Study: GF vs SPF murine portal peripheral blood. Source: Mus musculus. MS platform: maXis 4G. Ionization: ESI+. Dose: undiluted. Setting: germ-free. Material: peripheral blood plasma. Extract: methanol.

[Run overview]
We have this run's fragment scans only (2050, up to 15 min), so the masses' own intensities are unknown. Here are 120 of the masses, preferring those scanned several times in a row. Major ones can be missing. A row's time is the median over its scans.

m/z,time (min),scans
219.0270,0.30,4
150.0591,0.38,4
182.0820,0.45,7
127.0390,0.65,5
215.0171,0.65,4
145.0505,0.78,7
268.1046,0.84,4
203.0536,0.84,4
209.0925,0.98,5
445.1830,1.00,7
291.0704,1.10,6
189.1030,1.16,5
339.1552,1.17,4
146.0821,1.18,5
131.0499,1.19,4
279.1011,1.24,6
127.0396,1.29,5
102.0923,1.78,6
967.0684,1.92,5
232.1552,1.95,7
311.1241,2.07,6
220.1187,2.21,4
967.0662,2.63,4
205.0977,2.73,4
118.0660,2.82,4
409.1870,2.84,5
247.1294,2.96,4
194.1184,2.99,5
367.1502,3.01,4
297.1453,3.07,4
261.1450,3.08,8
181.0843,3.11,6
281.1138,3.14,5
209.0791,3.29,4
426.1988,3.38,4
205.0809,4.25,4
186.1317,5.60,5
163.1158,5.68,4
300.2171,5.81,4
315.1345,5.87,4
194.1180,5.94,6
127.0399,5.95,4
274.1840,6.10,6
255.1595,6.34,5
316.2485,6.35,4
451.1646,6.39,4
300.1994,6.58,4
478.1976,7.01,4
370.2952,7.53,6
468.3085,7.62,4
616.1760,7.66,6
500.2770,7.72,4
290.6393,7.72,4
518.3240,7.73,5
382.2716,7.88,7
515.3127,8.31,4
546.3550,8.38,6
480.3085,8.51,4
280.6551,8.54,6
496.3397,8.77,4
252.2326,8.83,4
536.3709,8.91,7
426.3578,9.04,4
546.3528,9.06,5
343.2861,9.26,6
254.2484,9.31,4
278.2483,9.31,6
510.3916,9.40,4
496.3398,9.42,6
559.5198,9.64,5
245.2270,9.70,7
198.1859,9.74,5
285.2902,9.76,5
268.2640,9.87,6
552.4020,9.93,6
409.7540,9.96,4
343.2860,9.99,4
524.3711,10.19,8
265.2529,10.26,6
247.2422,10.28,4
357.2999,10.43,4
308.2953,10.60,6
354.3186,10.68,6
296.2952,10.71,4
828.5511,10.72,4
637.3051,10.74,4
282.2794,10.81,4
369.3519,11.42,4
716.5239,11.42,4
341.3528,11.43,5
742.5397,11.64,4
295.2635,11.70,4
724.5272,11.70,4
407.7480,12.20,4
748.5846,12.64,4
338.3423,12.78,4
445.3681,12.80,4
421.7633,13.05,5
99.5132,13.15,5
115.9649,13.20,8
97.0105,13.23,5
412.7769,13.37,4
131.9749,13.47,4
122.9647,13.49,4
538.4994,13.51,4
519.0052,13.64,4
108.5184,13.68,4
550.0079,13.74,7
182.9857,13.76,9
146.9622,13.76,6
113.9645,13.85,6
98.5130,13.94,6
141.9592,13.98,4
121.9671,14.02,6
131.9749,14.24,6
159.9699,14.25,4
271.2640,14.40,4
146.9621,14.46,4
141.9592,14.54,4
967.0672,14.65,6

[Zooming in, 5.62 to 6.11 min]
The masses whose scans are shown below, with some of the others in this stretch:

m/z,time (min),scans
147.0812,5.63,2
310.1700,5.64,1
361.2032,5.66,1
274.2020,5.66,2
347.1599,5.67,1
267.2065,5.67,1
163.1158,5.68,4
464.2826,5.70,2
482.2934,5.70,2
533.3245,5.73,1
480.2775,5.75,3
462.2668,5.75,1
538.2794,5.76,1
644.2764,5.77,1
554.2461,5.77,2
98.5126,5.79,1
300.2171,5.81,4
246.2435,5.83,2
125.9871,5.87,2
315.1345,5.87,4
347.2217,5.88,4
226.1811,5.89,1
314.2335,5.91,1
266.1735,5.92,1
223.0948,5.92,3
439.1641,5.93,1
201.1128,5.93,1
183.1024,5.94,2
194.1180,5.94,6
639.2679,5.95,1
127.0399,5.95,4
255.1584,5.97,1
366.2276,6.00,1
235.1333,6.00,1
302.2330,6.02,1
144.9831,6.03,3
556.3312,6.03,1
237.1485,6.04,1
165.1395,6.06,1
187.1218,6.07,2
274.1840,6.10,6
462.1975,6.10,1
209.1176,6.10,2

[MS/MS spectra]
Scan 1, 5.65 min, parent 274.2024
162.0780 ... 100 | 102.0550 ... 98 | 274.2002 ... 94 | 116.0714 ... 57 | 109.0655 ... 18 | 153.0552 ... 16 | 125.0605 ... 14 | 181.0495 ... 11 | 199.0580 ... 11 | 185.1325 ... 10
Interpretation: By mass alone: 116.0714 C5H10NO2+, 102.0550 C4H8NO2+.

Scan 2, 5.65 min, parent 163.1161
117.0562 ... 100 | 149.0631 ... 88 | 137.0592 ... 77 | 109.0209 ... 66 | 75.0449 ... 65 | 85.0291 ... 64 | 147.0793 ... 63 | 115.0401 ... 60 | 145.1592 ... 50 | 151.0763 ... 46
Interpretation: Not annotated.

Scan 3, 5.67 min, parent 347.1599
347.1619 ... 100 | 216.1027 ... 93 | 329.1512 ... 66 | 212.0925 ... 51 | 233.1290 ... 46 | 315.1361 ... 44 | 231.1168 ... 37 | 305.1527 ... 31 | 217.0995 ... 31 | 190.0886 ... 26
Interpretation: Likely formula C18H22N2O5 ([M+H]+, ion C18H23N2O5+). Estimated probability 0.90.
Peak assignments:
  212.0925 = C10H14NO4+
  216.1027 = C13H14NO2+
  233.1290 = C13H17N2O2+
  305.1527 = C16H21N2O4+
  315.1361 = C17H19N2O4+
  329.1512 = C18H21N2O4+
  347.1619 = C18H23N2O5+ precursor

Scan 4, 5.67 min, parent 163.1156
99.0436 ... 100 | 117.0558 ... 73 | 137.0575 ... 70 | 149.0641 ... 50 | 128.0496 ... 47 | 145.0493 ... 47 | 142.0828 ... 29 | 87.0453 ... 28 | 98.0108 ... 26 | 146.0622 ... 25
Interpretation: Unassigned.

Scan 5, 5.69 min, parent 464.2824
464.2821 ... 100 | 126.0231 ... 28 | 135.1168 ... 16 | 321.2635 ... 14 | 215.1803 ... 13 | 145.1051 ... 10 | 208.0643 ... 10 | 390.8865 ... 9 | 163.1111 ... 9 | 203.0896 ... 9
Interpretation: No annotation.

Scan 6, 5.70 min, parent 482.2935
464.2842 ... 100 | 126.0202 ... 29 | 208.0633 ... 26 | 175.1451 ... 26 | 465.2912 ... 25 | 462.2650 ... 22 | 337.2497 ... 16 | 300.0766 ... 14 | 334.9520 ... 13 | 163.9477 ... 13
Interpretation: Mass differences fit H2O to 464.2842.

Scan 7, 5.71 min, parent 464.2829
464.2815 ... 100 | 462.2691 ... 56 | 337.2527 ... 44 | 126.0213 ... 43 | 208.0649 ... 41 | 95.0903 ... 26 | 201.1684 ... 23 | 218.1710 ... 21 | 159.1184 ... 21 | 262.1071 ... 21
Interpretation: By mass alone: 159.1184 C12H15+.

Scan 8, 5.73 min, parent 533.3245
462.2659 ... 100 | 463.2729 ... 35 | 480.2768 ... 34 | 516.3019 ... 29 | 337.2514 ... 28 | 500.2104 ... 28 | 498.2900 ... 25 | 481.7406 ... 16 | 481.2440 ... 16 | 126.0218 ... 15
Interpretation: Likely Taurocholic acid, CC(CCC(=O)NCCS(=O)(=O)O)C1CCC2C3C(O)CC4CC(O)CCC4(C)C3CC(O)C12C or a close isomer (C26H45NO7S, [M+NH4]+). Estimated probability 0.80. Likely class: Steroids and steroid derivatives.
Peak assignments:
  337.2514 = C19H33N2O3+
  463.2729 = C23H43O7S+
  498.2900 = C26H44NO6S+
  516.3019 = C26H46NO7S+
Candidates for C26H45NO7S [M+NH4]+, with the chance of each:
  Taurocholic acid, CC(CCC(=O)NCCS(=O)(=O)O)C1CCC2C3C(O)CC4CC(O)CCC4(C)C3CC(O)C12C: 0.42
  CC(CCC(=O)NCCS(=O)(=O)O)C1CCC2C3(O)CCC4CC(O)CCC4(C)C3CC(O)C12C: 0.09
  CC(CCC(=O)NCCS(=O)(=O)O)C1CCC2C3C(O)CC4CC(O)CCC4(C)C3(O)CCC12C: 0.05
  CC1CC(O)CC2CC(O)C3C(CC(O)C4(C)C(C(C)CCC(=O)NCCS(=O)(=O)O)CCC34)C12: 0.05
  CC(CCC(=O)NCCS(=O)(=O)O)C1C(O)CC2C3C(O)CC4CC(O)CCC4(C)C3CCC21C: 0.04
  something else: 0.35

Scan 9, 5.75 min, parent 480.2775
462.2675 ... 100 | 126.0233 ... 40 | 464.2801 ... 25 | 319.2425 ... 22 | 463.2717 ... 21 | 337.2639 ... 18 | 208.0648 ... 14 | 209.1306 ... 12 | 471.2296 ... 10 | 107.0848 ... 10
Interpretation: Comes out with scan 8, and the two masses fit one molecule, C26H45NO7S, as [M+NH4]+ there and [M+H-2H2O]+ here. So this ion is probably C26H42NO5S+.

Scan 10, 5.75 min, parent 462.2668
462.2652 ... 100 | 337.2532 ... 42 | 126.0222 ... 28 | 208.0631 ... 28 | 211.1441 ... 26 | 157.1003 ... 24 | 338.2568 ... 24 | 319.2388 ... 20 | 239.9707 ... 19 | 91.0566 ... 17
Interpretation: Unassigned.

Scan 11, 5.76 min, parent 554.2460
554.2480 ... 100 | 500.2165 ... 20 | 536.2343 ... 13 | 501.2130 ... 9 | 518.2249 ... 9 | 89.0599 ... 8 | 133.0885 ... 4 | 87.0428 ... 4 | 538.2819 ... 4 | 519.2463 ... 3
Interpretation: Mass differences fit 3 H2O to 500.2165. By mass alone: 89.0599 C4H9O2+.

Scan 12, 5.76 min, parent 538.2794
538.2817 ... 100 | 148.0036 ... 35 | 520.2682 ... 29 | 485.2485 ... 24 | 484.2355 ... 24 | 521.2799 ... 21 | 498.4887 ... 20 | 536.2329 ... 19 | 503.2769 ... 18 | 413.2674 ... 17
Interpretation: Elutes with scan 8, and the two masses fit one molecule, C26H45NO7S, as [M+NH4]+ there and [M+Na]+ here. The ion is then C26H45NNaO7S+.

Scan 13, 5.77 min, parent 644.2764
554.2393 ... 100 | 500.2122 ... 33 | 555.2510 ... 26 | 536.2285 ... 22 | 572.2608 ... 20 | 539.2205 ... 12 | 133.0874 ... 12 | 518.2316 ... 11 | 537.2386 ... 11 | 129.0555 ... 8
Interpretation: By mass alone: 133.0874 C6H13O3+, 129.0555 C6H9O3+.

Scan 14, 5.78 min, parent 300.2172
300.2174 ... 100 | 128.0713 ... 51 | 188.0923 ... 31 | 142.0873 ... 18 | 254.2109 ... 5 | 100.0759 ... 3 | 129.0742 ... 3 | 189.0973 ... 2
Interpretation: Likely formula C16H29NO4 ([M+H]+, ion C16H30NO4+). Estimated probability 0.99. Likely class: Carboxylic acids and derivatives.
Peak assignments:
  100.0759 = C5H10NO+
  128.0713 = C6H10NO2+
  142.0873 = C7H12NO2+
  188.0923 = C8H14NO4+
  300.2174 = C16H30NO4+ precursor
Candidates for C16H29NO4 [M+H]+, with the chance of each:
  4-(2-ethylhexoxy)-4-oxo-2-pyrrolidin-1-ylbutanoic acid, CCCCC(CC)COC(=O)CC(C(=O)O)N1CCCC1: 0.22
  CCCCC(CC)COC(=O)CCN1CCCC1C(=O)O (in silico): 0.08
  something else: 0.70

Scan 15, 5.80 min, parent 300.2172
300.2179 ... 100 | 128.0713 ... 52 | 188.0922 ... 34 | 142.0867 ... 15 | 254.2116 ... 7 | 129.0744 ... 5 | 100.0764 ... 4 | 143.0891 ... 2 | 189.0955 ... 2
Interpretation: Likely formula C16H29NO4 ([M+H]+, ion C16H30NO4+). Estimated probability 0.99. Likely class: Carboxylic acids and derivatives.
Peak assignments:
  100.0764 = C5H10NO+
  128.0713 = C6H10NO2+
  142.0867 = C7H12NO2+
  188.0922 = C8H14NO4+
  300.2179 = C16H30NO4+ precursor
Candidates for C16H29NO4 [M+H]+, with the chance of each:
  4-(2-ethylhexoxy)-4-oxo-2-pyrrolidin-1-ylbutanoic acid, CCCCC(CC)COC(=O)CC(C(=O)O)N1CCCC1: 0.22
  CCCCC(CC)COC(=O)CCN1CCCC1C(=O)O (in silico): 0.08
  something else: 0.70

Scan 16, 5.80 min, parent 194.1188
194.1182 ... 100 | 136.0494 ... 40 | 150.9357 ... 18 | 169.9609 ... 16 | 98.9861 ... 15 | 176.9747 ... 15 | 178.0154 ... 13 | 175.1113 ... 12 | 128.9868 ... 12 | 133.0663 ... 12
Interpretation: Reads as inorganic or metal-containing ion. A better scan would help confirm this. Estimated probability 0.78.

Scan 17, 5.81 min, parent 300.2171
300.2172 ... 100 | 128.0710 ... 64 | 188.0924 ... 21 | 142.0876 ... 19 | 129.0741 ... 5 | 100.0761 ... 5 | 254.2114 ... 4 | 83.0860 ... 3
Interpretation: Likely formula C16H29NO4 ([M+H]+, ion C16H30NO4+). Estimated probability 0.95. Likely class: Carboxylic acids and derivatives.
Peak assignments:
  83.0860 = C6H11+
  100.0761 = C5H10NO+
  128.0710 = C6H10NO2+
  142.0876 = C7H12NO2+
  188.0924 = C8H14NO4+
  300.2172 = C16H30NO4+ precursor
Candidates for C16H29NO4 [M+H]+, with the chance of each:
  4-(2-ethylhexoxy)-4-oxo-2-pyrrolidin-1-ylbutanoic acid, CCCCC(CC)COC(=O)CC(C(=O)O)N1CCCC1: 0.22
  CCCCC(CC)COC(=O)CCN1CCCC1C(=O)O (in silico): 0.08
  something else: 0.70

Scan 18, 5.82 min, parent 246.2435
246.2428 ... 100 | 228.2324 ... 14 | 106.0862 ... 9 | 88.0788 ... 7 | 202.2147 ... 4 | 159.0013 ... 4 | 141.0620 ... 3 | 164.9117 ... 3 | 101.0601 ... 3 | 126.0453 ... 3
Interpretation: Tentative composition C14H32NO2+.

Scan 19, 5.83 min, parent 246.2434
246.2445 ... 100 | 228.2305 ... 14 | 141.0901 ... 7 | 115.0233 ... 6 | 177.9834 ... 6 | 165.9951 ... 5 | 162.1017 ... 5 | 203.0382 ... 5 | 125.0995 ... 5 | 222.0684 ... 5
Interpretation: Tentative composition C14H32NO2+. A better scan would help confirm this.

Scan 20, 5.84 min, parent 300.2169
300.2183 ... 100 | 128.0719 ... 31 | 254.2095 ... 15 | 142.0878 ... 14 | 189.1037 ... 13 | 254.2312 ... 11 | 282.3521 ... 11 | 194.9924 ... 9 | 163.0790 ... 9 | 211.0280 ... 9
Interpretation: The ion is C16H30NO4+.

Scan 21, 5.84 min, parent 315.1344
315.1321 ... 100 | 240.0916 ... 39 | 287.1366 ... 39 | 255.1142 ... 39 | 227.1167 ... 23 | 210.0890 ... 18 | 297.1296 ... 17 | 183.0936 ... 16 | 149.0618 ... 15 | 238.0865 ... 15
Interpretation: Mass differences fit C2H4O2 to 255.1142, C5H8O4 to 183.0936.

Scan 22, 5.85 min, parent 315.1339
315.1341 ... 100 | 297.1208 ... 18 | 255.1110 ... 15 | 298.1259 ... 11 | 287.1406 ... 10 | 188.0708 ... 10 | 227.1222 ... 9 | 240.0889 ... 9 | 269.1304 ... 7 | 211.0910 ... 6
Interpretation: Likely formula C17H18N2O4 ([M+H]+, ion C17H19N2O4+).

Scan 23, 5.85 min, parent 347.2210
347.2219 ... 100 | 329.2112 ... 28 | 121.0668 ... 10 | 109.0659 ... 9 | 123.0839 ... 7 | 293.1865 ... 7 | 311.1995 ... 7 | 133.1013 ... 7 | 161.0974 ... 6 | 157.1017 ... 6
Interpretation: The ion is C21H31O4+.

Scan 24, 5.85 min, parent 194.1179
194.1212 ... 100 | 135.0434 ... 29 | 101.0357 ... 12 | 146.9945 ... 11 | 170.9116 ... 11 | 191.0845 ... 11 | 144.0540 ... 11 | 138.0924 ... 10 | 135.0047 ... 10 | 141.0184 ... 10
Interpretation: By mass alone: 138.0924 C8H12NO+.

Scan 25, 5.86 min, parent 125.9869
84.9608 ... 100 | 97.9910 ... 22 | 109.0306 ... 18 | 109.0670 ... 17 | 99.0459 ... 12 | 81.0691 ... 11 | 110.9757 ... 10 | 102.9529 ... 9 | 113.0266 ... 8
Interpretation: Reads as inorganic or metal-containing ion. Estimated probability 0.80.

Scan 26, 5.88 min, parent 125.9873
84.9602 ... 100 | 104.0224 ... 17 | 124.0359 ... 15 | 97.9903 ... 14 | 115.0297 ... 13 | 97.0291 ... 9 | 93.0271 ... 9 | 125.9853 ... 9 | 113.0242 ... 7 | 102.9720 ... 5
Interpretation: Reads as inorganic or metal-containing ion. Estimated probability 0.80.

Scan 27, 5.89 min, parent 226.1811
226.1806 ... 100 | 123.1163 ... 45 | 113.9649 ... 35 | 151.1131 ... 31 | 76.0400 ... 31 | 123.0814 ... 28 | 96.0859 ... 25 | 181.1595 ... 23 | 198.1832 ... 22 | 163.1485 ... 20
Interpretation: The ion is C13H24NO2+. A better scan would help confirm this. Much of the strong signal is not assigned to this ion.

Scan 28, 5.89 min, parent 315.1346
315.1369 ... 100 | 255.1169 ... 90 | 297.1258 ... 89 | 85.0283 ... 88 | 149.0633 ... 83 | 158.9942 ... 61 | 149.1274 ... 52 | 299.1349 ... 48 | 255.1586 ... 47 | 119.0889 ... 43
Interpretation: Tentative composition C17H19N2O4+. A better scan would help confirm this.

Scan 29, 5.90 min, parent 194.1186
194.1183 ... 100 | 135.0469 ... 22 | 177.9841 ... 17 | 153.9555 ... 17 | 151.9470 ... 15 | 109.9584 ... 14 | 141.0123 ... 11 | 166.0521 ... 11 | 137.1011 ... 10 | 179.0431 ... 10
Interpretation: Reads as inorganic or metal-containing ion. A better scan would help confirm this. Estimated probability 0.78.

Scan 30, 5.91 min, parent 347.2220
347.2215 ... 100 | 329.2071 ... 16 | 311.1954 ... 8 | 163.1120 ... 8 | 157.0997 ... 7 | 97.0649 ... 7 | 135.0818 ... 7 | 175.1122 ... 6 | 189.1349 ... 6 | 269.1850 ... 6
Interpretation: By mass alone: 135.0818 C9H11O+.

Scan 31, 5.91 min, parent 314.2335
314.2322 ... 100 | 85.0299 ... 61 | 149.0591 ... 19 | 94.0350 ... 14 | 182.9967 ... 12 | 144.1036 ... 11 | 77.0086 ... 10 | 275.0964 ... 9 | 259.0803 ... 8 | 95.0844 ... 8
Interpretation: Level 3: CAR 10:1 | C17H31NO4 | [M+H]+.
Peak assignments:
  144.1036 = C7H14NO2+
  314.2322 = C17H32NO4+ precursor

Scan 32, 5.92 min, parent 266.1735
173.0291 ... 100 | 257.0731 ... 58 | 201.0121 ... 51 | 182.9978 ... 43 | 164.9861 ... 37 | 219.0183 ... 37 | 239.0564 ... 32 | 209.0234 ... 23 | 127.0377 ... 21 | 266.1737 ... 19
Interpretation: Tentative composition C13H25NNaO3+. Another ion of the same compound would help confirm this. Much of the strong signal is not assigned to this ion.

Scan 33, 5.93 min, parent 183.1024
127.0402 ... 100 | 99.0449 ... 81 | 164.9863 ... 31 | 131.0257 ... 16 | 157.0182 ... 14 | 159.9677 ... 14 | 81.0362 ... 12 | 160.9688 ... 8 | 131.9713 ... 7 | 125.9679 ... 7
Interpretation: Likely formula C10H14O3 ([M+H]+, ion C10H15O3+). A better scan would help confirm this. Estimated probability 0.74.
Peak assignments:
  99.0449 = C5H7O2+
  127.0402 = C6H7O3+

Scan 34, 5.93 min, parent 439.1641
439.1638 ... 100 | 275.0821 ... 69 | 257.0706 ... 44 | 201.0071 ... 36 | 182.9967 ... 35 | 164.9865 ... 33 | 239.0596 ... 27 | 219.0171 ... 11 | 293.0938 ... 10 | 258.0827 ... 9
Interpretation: Candidate ion formulas, none certain: C19H27N4O6S+ 0.21.

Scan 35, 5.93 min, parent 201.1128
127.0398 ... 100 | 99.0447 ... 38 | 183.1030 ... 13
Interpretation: Tentative composition C10H17O4+. Another ion of the same compound would help confirm this. Estimated probability 0.79.
Peak assignments:
  99.0447 = C5H7O2+
  127.0398 = C6H7O3+
  183.1030 = C10H15O3+

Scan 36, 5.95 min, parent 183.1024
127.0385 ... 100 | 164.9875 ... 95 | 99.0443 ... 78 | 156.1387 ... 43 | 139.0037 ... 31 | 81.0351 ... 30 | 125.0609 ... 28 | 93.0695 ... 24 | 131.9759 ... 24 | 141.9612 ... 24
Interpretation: The ion is C10H15O3+. A better scan would help confirm this.

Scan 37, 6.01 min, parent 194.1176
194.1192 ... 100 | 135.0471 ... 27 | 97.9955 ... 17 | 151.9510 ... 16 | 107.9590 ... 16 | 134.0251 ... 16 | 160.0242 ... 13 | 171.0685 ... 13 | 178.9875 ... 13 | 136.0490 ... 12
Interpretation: Tentative composition C11H16NO2+. Much of the strong signal is not assigned to this ion.

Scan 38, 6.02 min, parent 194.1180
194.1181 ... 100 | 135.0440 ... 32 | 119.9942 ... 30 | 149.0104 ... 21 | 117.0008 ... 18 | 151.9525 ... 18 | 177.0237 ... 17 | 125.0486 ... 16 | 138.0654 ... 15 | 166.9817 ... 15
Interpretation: Tentative composition C11H16NO2+. Much of the strong signal is not assigned to this ion.

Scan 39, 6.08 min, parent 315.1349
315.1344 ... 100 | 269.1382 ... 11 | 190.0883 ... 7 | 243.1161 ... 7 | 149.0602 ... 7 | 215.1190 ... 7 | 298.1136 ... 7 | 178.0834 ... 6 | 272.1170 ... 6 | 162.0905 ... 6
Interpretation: Tentative composition C17H19N2O4+. A better scan would help confirm this.

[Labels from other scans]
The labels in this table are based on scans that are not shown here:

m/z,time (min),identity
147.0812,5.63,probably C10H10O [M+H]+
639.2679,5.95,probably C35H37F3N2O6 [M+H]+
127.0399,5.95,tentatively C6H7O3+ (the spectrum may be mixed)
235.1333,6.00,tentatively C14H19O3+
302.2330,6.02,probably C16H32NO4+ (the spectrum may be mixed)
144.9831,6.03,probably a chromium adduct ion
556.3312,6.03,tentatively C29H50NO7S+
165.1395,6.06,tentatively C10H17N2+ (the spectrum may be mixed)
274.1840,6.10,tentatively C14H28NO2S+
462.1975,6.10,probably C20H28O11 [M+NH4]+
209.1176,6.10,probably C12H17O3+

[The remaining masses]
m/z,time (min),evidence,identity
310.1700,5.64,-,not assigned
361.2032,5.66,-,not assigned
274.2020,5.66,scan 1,not assigned
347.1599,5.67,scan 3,probably C18H22N2O5 [M+H]+
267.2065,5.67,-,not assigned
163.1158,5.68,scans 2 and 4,not assigned
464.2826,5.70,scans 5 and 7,not assigned
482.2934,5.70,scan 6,not assigned
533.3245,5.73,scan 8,"likely Taurocholic acid or an isomer, C26H45NO7S [M+NH4]+"
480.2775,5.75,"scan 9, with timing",probably [M+H-2H2O]+ of the molecule that gives 533.3245 (likely Taurocholic acid or an isomer)
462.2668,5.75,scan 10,not assigned
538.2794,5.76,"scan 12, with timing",probably [M+Na]+ of the molecule that gives 533.3245 (likely Taurocholic acid or an isomer)
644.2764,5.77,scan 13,not assigned
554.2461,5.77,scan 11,not assigned
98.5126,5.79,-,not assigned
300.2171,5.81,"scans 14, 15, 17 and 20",probably C16H29NO4 [M+H]+
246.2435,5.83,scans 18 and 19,tentatively C14H32NO2+
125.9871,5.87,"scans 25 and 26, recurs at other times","probably an inorganic or metal-containing ion (perhaps background, or a peak's tail)"
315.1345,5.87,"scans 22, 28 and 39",probably C17H18N2O4 [M+H]+
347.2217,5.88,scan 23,probably C21H31O4+
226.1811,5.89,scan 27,probably C13H24NO2+ (the spectrum may be mixed)
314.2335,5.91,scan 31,"CAR 10:1, C17H31NO4 [M+H]+"
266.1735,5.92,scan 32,tentatively C13H25NNaO3+ (the spectrum may be mixed)
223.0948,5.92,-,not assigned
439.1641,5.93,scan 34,not assigned
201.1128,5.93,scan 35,tentatively C10H17O4+
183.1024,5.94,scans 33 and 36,probably C10H14O3 [M+H]+
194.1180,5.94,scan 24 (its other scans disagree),not assigned
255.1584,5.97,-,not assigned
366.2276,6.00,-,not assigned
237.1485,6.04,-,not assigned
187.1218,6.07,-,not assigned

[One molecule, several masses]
- At 5.73 min, 3 masses probably come from one molecule, likely Taurocholic acid or an isomer (C26H45NO7S): 533.3245 [M+NH4]+, 538.2794 [M+Na]+ and 480.2775 [M+H-2H2O]+.